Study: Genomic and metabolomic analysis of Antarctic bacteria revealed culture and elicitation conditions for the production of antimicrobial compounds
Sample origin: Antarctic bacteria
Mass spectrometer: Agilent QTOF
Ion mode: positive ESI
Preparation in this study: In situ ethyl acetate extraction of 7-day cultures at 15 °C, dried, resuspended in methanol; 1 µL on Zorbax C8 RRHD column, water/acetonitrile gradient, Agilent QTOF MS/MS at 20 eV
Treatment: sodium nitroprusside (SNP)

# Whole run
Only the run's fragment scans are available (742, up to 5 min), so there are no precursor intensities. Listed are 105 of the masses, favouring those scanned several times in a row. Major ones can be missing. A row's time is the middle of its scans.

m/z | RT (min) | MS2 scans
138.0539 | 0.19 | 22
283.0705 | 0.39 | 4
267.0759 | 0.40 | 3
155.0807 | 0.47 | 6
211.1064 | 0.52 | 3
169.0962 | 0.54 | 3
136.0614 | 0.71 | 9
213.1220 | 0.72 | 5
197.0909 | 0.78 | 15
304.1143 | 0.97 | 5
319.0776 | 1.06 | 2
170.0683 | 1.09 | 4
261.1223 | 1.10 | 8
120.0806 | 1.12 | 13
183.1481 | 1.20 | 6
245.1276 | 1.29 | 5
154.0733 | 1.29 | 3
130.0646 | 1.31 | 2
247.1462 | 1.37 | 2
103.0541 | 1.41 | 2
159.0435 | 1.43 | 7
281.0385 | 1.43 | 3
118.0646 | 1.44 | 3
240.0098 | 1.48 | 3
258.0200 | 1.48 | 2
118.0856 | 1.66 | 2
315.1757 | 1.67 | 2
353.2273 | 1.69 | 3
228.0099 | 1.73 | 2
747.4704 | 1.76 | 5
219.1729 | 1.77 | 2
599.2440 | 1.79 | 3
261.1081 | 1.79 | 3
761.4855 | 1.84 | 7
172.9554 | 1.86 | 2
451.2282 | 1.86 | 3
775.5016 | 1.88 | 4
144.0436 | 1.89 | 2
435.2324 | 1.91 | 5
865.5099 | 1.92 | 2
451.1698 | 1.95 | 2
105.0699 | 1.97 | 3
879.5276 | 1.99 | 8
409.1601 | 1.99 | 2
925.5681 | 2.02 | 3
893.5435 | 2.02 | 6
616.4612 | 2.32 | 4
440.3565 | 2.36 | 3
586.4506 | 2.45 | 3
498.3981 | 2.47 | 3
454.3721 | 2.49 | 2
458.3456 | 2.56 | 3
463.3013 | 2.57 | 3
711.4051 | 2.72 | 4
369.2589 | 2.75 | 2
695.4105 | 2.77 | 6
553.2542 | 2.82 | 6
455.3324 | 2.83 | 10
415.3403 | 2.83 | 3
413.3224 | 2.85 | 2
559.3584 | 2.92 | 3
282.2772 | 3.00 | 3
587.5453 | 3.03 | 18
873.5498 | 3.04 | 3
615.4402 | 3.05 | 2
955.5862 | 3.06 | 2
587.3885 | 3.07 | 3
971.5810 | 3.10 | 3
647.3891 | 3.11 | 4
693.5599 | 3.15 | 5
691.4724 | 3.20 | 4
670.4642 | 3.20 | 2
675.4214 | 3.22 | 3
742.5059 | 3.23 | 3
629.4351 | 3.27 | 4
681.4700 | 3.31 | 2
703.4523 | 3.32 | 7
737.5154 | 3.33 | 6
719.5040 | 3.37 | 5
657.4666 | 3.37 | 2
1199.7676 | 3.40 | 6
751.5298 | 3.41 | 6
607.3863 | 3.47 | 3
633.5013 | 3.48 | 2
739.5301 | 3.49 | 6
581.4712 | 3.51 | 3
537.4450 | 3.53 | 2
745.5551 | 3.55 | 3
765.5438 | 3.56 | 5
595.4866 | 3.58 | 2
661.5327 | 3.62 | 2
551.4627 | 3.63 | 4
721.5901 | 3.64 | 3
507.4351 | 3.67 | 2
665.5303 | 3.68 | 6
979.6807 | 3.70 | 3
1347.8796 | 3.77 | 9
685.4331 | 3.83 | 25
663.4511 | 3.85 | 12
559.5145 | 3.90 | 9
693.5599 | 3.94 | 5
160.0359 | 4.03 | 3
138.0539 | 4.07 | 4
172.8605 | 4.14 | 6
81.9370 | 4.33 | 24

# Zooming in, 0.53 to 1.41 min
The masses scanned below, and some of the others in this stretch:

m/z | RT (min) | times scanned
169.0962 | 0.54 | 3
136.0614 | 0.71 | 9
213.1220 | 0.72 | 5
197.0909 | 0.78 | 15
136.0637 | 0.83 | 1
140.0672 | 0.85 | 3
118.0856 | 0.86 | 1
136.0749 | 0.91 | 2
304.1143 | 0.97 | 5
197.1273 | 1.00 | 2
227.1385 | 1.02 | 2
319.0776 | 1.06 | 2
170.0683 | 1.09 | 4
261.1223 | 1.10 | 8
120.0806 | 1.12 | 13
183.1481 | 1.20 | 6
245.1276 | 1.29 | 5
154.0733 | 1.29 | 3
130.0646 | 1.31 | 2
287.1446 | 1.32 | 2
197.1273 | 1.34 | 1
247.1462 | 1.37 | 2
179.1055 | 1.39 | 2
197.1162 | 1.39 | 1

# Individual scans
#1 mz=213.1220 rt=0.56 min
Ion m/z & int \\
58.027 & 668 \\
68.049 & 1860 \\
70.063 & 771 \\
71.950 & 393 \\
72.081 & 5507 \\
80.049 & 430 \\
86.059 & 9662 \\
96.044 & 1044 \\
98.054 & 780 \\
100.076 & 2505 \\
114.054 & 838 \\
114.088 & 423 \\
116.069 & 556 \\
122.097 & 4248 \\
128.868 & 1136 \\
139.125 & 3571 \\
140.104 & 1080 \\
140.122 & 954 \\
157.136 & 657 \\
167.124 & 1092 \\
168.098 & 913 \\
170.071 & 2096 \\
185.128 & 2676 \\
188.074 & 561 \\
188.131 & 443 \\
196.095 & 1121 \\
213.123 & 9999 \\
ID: Ion C10H17N2O3+, likely [M+H]+ of C10H16N2O3; structure open. Class: Carboxylic acids and derivatives.
Ranked candidates for C10H16N2O3 [M+H]+: CC(C)C1NC(=O)C2CC(O)CN2C1=O 48%; CC(C)C1NC(=O)C2C(O)CCN2C1=O 6%; other 46%
Peaks: m/z 213.123 C10H17N2O3+ (precursor); m/z 196.095 C10H14NO3+ (loss of NH3); m/z 185.128 C9H17N2O2+ (loss of CO); m/z 122.097 C8H12N+ (loss of C2H5NO3); m/z 116.069 C5H10NO2+ (loss of C5H7NO); m/z 114.054 C5H8NO2+ (loss of C5H9NO); m/z 100.076 C5H10NO+; m/z 96.044 C5H6NO+; m/z 86.059 C4H8NO+; m/z 80.049 C5H6N+; m/z 72.081 C4H10N+; m/z 70.063 C4H8N+; m/z 68.049 C4H6N+; m/z 58.027 C2H4NO+

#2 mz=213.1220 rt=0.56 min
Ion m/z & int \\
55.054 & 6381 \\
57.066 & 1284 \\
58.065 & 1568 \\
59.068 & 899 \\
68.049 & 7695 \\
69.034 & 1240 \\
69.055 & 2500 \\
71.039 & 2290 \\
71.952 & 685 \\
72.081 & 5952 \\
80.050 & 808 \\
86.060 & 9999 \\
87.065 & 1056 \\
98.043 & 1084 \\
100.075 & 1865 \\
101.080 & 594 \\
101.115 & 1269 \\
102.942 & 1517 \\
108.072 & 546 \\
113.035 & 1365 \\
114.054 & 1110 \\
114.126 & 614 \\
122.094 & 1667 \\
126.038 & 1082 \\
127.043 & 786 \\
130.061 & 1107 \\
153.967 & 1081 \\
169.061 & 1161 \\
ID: Ion C10H17N2O3+, likely [M+H]+ of C10H16N2O3; structure open. Class: Carboxylic acids and derivatives.
Ranked candidates for C10H16N2O3 [M+H]+: CC(C)C1NC(=O)C2CC(O)CN2C1=O 49%; CC(C)C1NC(=O)C2C(O)CCN2C1=O 10%; other 41%
Peaks: m/z 169.061 C7H9N2O3+ (loss of C3H8); m/z 114.126 C7H16N+ (loss of C3HNO3); m/z 114.054 C5H8NO2+ (loss of C5H9NO); m/z 113.035 C4H5N2O2+; m/z 100.075 C5H10NO+; m/z 86.060 C4H8NO+; m/z 80.050 C5H6N+; m/z 72.081 C4H10N+; m/z 69.034 C4H5O+; m/z 68.049 C4H6N+; m/z 58.065 C3H8N+; m/z 55.054 C4H7+

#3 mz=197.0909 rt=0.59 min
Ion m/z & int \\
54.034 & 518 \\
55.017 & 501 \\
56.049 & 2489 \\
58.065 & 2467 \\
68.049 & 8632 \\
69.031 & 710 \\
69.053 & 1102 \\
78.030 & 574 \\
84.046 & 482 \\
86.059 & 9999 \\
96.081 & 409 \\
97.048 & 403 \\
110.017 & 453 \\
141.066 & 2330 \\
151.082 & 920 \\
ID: Ion C9H13N2O3+, likely [M+H]+ of C9H12N2O3; structure open.
Ranked candidates for C9H12N2O3 [M+H]+: C=CCN1C(=O)N2CCCC2(O)C1=O 4%; C=CCN1C(=O)C2CC(O)CN2C1=O (in silico) 3%; C=CC1NC(=O)C2CC(O)CN2C1=O (in silico) 3%; O=C1C2CC(O)CN2C(=O)N1C1CC1 (in silico) 3%; other 87%
Peaks: m/z 141.066 C6H9N2O2+ (loss of C3H4O); m/z 96.081 C6H10N+; m/z 86.059 C4H8NO+; m/z 68.049 C4H6N+; m/z 58.065 C3H8N+; m/z 56.049 C3H6N+; m/z 55.017 C3H3O+; m/z 54.034 C3H4N+

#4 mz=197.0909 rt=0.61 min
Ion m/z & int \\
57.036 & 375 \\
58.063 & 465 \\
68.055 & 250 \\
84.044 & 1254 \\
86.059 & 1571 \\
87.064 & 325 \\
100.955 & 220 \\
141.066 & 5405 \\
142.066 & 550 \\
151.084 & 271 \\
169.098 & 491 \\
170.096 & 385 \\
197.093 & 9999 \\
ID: Ion formula C9H13N2O3+; adduct and structure open.
Ranked candidates: CC=C1NC(=O)C2CC(O)CN2C1=O as [M+H]+ (in silico) 11%; O=C1NC(CCO)C(=O)N2CC(O)CC12 as [M+H-H2O]+ 5%; other 84%
Peaks: m/z 197.093 C9H13N2O3+ (precursor); m/z 169.098 C8H13N2O2+ (loss of CO); m/z 141.066 C6H9N2O2+ (loss of C3H4O); m/z 86.059 C4H8NO+; m/z 84.044 C4H6NO+; m/z 58.063 C3H8N+

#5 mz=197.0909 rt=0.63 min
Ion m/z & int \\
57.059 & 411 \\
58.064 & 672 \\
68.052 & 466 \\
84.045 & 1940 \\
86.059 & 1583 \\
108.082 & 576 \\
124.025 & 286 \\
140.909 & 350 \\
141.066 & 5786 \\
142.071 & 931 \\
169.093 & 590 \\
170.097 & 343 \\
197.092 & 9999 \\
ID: Ion formula C9H13N2O3+; adduct and structure open.
Ranked candidates: CC=C1NC(=O)C2CC(O)CN2C1=O as [M+H]+ (in silico) 11%; O=C1NC(CCO)C(=O)N2CC(O)CC12 as [M+H-H2O]+ 5%; other 84%
Peaks: m/z 197.092 C9H13N2O3+ (precursor); m/z 141.066 C6H9N2O2+ (loss of C3H4O); m/z 108.082 C7H10N+ (loss of C2H3NO3); m/z 86.059 C4H8NO+; m/z 84.045 C4H6NO+; m/z 58.064 C3H8N+

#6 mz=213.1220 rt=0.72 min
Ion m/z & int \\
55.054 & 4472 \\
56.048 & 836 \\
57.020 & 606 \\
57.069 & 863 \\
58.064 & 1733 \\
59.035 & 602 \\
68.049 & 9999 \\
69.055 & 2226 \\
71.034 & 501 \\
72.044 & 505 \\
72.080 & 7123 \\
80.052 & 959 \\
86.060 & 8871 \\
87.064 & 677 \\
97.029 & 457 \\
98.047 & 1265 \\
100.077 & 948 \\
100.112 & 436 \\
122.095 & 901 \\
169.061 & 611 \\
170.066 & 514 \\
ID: Ion C10H17N2O3+, likely [M+H]+ of C10H16N2O3; structure open. Class: Carboxylic acids and derivatives.
Ranked candidates for C10H16N2O3 [M+H]+: CC(C)C1NC(=O)C2CC(O)CN2C1=O 49%; CC(C)C1NC(=O)C2C(O)CCN2C1=O 10%; other 41%
Peaks: m/z 169.061 C7H9N2O3+ (loss of C3H8); m/z 122.095 C8H12N+ (loss of C2H5NO3); m/z 100.112 C6H14N+; m/z 97.029 C5H5O2+; m/z 86.060 C4H8NO+; m/z 72.080 C4H10N+; m/z 72.044 C3H6NO+; m/z 68.049 C4H6N+; m/z 58.064 C3H8N+; m/z 57.069 C4H9+; m/z 56.048 C3H6N+; m/z 55.054 C4H7+

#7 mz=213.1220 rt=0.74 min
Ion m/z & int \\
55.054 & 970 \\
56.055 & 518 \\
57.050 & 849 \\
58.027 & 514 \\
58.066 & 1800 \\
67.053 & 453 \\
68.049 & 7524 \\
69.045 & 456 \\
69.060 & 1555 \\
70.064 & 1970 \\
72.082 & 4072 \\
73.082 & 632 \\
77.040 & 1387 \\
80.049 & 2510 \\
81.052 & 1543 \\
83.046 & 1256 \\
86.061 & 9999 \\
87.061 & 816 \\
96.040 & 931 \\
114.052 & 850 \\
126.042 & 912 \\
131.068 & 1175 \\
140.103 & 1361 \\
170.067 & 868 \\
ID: Ion C10H17N2O3+, likely [M+H]+ of C10H16N2O3; structure open.
Ranked candidates for C10H16N2O3 [M+H]+: CC(C)C1NC(=O)C2CC(O)CN2C1=O 49%; CC(C)C1NC(=O)C2C(O)CCN2C1=O 10%; other 41%
Peaks: m/z 86.061 C4H8NO+; m/z 80.049 C5H6N+; m/z 77.040 C6H5+; m/z 70.064 C4H8N+; m/z 69.045 C3H5N2+; m/z 68.049 C4H6N+; m/z 67.053 C5H7+; m/z 58.066 C3H8N+; m/z 58.027 C2H4NO+; m/z 55.054 C4H7+

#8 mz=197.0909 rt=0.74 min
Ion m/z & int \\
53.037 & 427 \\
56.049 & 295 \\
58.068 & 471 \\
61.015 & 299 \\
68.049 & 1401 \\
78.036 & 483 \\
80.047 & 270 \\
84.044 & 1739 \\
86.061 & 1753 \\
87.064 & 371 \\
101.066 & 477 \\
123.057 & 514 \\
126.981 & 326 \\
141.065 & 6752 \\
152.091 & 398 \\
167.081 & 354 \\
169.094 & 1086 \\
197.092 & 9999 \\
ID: Ion formula C9H13N2O3+; adduct and structure open.
Ranked candidates: CC=C1NC(=O)C2CC(O)CN2C1=O as [M+H]+ (in silico) 11%; O=C1NC(CCO)C(=O)N2CC(O)CC12 as [M+H-H2O]+ 5%; other 84%
Peaks: m/z 197.092 C9H13N2O3+ (precursor); m/z 167.081 C8H11N2O2+ (loss of CH2O); m/z 141.065 C6H9N2O2+ (loss of C3H4O); m/z 123.057 C6H7N2O+ (loss of C3H6O2); m/z 86.061 C4H8NO+; m/z 84.044 C4H6NO+; m/z 68.049 C4H6N+; m/z 56.049 C3H6N+; m/z 53.037 C4H5+

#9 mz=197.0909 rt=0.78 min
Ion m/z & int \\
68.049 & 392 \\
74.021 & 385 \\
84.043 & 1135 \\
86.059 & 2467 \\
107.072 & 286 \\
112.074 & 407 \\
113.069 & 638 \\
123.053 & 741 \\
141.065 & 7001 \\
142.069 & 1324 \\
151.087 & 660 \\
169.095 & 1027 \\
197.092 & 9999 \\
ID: Ion formula C9H13N2O3+; adduct and structure open.
Ranked candidates: CC=C1NC(=O)C2CC(O)CN2C1=O as [M+H]+ (in silico) 11%; O=C1NC(CCO)C(=O)N2CC(O)CC12 as [M+H-H2O]+ 5%; other 84%
Peaks: m/z 197.092 C9H13N2O3+ (precursor); m/z 169.095 C8H13N2O2+ (loss of CO); m/z 151.087 C8H11N2O+ (loss of CH2O2); m/z 141.065 C6H9N2O2+ (loss of C3H4O); m/z 123.053 C6H7N2O+ (loss of C3H6O2); m/z 113.069 C5H9N2O+ (loss of C4H4O2); m/z 112.074 C6H10NO+ (loss of C3H3NO2); m/z 86.059 C4H8NO+; m/z 84.043 C4H6NO+; m/z 68.049 C4H6N+

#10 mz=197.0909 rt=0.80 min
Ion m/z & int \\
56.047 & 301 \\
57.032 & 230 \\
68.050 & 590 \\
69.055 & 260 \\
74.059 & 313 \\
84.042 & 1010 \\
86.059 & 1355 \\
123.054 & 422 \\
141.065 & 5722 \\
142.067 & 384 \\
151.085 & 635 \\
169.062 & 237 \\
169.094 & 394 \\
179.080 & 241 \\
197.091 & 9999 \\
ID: Ion formula C9H13N2O3+; adduct and structure open.
Ranked candidates: CC=C1NC(=O)C2CC(O)CN2C1=O as [M+H]+ (in silico) 11%; O=C1NC(CCO)C(=O)N2CC(O)CC12 as [M+H-H2O]+ 5%; other 84%
Peaks: m/z 197.091 C9H13N2O3+ (precursor); m/z 179.080 C9H11N2O2+ (loss of H2O); m/z 169.062 C7H9N2O3+ (loss of C2H4); m/z 151.085 C8H11N2O+ (loss of CH2O2); m/z 141.065 C6H9N2O2+ (loss of C3H4O); m/z 123.054 C6H7N2O+ (loss of C3H6O2); m/z 86.059 C4H8NO+; m/z 74.059 C3H8NO+; m/z 68.050 C4H6N+

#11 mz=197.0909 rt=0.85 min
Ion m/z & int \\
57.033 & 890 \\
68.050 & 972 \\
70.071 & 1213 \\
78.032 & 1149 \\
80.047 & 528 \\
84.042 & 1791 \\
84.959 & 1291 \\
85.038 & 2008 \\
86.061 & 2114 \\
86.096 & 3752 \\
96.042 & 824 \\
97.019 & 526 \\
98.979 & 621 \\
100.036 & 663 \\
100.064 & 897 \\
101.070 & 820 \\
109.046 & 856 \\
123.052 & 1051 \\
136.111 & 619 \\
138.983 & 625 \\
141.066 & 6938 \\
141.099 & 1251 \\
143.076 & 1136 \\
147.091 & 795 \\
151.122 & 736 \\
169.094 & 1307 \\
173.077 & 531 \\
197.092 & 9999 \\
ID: Best ion formula, uncertain: C9H13N2O3+.

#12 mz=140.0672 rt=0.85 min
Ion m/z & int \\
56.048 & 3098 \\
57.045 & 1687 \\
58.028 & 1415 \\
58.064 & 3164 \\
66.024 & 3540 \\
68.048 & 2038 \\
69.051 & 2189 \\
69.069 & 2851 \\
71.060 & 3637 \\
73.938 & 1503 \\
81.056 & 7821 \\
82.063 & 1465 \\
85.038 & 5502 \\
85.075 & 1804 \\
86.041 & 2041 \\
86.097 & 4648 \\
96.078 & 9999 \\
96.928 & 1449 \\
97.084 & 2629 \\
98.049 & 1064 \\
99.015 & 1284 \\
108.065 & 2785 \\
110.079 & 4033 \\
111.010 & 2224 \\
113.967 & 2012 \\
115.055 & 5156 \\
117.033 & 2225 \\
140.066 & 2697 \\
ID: Best ion formula, uncertain: C5H11NNaO2+. This scan alone may not settle the call. Some main peaks are unassigned, so the spectrum may be mixed.

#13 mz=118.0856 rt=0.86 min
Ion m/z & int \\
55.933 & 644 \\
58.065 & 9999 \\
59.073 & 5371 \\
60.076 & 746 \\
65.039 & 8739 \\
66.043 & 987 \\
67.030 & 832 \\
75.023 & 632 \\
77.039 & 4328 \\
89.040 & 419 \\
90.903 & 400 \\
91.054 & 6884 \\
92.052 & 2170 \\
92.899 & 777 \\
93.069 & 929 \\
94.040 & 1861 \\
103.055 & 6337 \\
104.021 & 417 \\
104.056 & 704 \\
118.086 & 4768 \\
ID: Best ion formula, uncertain: C5H12NO2+.
Peaks: m/z 118.086 C5H12NO2+ (precursor); m/z 65.039 C5H5+ (loss of 2 H2O + NH3); m/z 58.065 C3H8N+ (loss of C2H4O2)

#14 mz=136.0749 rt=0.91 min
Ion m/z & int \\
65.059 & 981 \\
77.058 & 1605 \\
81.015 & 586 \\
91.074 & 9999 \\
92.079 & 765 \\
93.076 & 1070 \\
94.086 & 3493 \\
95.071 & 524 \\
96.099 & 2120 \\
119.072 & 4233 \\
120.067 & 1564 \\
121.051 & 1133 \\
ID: Best ion formula, uncertain: C8H10NO+. This scan alone may not settle the call. Some main peaks are unassigned, so the spectrum may be mixed.

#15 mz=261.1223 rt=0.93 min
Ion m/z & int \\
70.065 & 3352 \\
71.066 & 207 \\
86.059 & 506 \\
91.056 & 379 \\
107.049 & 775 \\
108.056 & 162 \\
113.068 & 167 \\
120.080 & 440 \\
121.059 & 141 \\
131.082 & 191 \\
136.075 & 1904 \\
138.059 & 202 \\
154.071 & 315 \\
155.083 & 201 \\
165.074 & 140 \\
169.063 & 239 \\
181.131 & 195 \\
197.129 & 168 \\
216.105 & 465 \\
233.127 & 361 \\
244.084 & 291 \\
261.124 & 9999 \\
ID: C14H16N2O3, [M+H]+: cyclo(tyrosyl-prolyl) or an isomer (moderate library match). O=C1C(Cc2ccc(O)cc2)N=C(O)C2CCCN12. Belongs to Organic acids and derivatives > Carboxylic acids and derivatives.
Peaks: m/z 261.124 C14H17N2O3+ (precursor); m/z 233.127 C13H17N2O2+ (loss of CO); m/z 136.075 C8H10NO+; m/z 107.049 C7H7O+; m/z 70.065 C4H8N+

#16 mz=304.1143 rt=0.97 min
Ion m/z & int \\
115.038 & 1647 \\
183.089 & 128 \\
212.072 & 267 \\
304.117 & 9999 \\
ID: Best ion formula, uncertain: C14H19NNaO5+. This scan alone may not settle the call.
Peaks: m/z 304.117 C14H19NNaO5+ (precursor); m/z 212.072 C13H10NO2+; m/z 115.038 C5H7O3+

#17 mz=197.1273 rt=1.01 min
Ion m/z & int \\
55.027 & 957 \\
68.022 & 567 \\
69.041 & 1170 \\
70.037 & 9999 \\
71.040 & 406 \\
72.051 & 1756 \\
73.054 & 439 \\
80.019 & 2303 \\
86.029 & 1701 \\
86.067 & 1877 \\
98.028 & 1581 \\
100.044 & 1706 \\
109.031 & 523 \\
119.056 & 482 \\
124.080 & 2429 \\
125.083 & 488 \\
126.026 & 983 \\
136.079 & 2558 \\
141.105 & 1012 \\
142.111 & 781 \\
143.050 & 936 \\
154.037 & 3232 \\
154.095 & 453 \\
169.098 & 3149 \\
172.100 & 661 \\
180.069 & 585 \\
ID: Ion formula C10H17N2O2+; adduct and structure open. This scan alone may not settle the call. Some main peaks are unassigned, so the spectrum may be mixed.

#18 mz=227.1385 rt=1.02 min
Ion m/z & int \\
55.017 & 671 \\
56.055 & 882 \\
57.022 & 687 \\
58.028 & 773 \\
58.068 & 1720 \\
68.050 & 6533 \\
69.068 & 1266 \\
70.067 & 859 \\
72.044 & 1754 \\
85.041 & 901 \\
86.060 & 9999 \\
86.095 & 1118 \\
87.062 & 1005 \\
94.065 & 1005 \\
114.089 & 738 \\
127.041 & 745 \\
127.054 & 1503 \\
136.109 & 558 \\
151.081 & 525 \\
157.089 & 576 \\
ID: Level 3: C11H18N2O3 | [M+H]+ | cyclo(L-Leu-L-4-Hyp) or isomer | CC(C)CC1NC(=O)C2CC(O)CN2C1=O.
Peaks: m/z 94.065 C6H8N+; m/z 86.095 C5H12N+; m/z 86.060 C4H8NO+; m/z 72.044 C3H6NO+; m/z 68.050 C4H6N+; m/z 58.028 C2H4NO+

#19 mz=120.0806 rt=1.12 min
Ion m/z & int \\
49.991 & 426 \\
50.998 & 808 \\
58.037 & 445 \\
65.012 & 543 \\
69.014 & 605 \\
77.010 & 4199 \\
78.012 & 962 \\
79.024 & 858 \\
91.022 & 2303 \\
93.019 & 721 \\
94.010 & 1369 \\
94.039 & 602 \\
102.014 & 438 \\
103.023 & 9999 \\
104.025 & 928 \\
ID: Best ion formula, uncertain: C8H10N+. Some main peaks are unassigned, so the spectrum may be mixed.

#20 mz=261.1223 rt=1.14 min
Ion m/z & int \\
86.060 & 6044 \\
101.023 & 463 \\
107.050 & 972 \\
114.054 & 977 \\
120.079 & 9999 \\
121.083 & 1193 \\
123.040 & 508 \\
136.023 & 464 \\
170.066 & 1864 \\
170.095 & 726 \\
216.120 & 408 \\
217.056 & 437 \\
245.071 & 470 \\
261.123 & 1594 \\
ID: Ion C14H17N2O3+, likely [M+H]+ of C14H16N2O3; structure open. Class: Carboxylic acids and derivatives.
Ranked candidates for C14H16N2O3 [M+H]+: cyclo(Phe-4-Hyp), O=C1C(Cc2ccccc2)N=C(O)C2CC(O)CN12 46%; cyclo(-L-Phe-D-6-Hyp), O=C1C(Cc2ccccc2)N=C(O)C2(O)CCCN12 25%; 3S-hydroxylcyclo(S-Pro-S-Phe), O=C1NC(Cc2ccccc2)C(=O)N2C(O)CCC12 6%; other 23%
Peaks: m/z 261.123 C14H17N2O3+ (precursor); m/z 170.095 C12H12N+ (loss of C2H5NO3); m/z 120.079 C8H10N+; m/z 114.054 C5H8NO2+; m/z 107.050 C7H7O+; m/z 101.023 C4H5O3+; m/z 86.060 C4H8NO+

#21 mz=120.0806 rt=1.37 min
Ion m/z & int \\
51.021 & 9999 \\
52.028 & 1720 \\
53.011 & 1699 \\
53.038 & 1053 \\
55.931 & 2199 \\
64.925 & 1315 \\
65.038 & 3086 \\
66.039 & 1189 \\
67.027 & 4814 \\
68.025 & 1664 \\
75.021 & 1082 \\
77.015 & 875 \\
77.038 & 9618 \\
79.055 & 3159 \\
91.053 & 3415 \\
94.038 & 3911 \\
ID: Ion formula C8H10N+; adduct and structure open.
Peaks: m/z 91.053 C7H7+ (loss of CH3N); m/z 79.055 C6H7+ (loss of C2H3N); m/z 77.038 C6H5+ (loss of C2H5N); m/z 65.038 C5H5+ (loss of C3H5N); m/z 53.038 C4H5+ (loss of C4H5N); m/z 51.021 C4H3+ (loss of C4H7N)

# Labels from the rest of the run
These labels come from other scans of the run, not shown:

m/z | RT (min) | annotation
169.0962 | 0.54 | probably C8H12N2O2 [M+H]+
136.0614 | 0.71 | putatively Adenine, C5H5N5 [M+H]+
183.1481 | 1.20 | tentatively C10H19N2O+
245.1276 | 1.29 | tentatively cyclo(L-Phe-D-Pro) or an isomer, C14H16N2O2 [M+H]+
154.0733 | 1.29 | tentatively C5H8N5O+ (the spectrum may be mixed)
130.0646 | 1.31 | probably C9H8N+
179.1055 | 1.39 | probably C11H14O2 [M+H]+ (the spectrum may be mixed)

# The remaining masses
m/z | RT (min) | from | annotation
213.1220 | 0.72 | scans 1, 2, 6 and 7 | probably C10H16N2O3 [M+H]+
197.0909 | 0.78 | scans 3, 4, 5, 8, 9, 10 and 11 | probably C9H12N2O3 [M+H]+
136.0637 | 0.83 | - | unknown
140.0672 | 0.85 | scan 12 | tentatively C5H11NNaO2+ (the spectrum may be mixed)
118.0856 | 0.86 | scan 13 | tentatively C5H12NO2+
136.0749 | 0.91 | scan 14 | tentatively C8H10NO+ (the spectrum may be mixed)
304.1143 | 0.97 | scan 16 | tentatively C14H19NNaO5+
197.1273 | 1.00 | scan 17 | probably C10H17N2O2+ (the spectrum may be mixed)
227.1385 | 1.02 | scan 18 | tentatively cyclo(L-Leu-L-4-Hyp) or an isomer, C11H18N2O3 [M+H]+
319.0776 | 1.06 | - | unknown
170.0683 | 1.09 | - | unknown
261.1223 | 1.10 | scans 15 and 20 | tentatively cyclo(tyrosyl-prolyl) or an isomer, C14H16N2O3 [M+H]+
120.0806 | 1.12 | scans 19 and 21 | tentatively C8H10N+ (the spectrum may be mixed)
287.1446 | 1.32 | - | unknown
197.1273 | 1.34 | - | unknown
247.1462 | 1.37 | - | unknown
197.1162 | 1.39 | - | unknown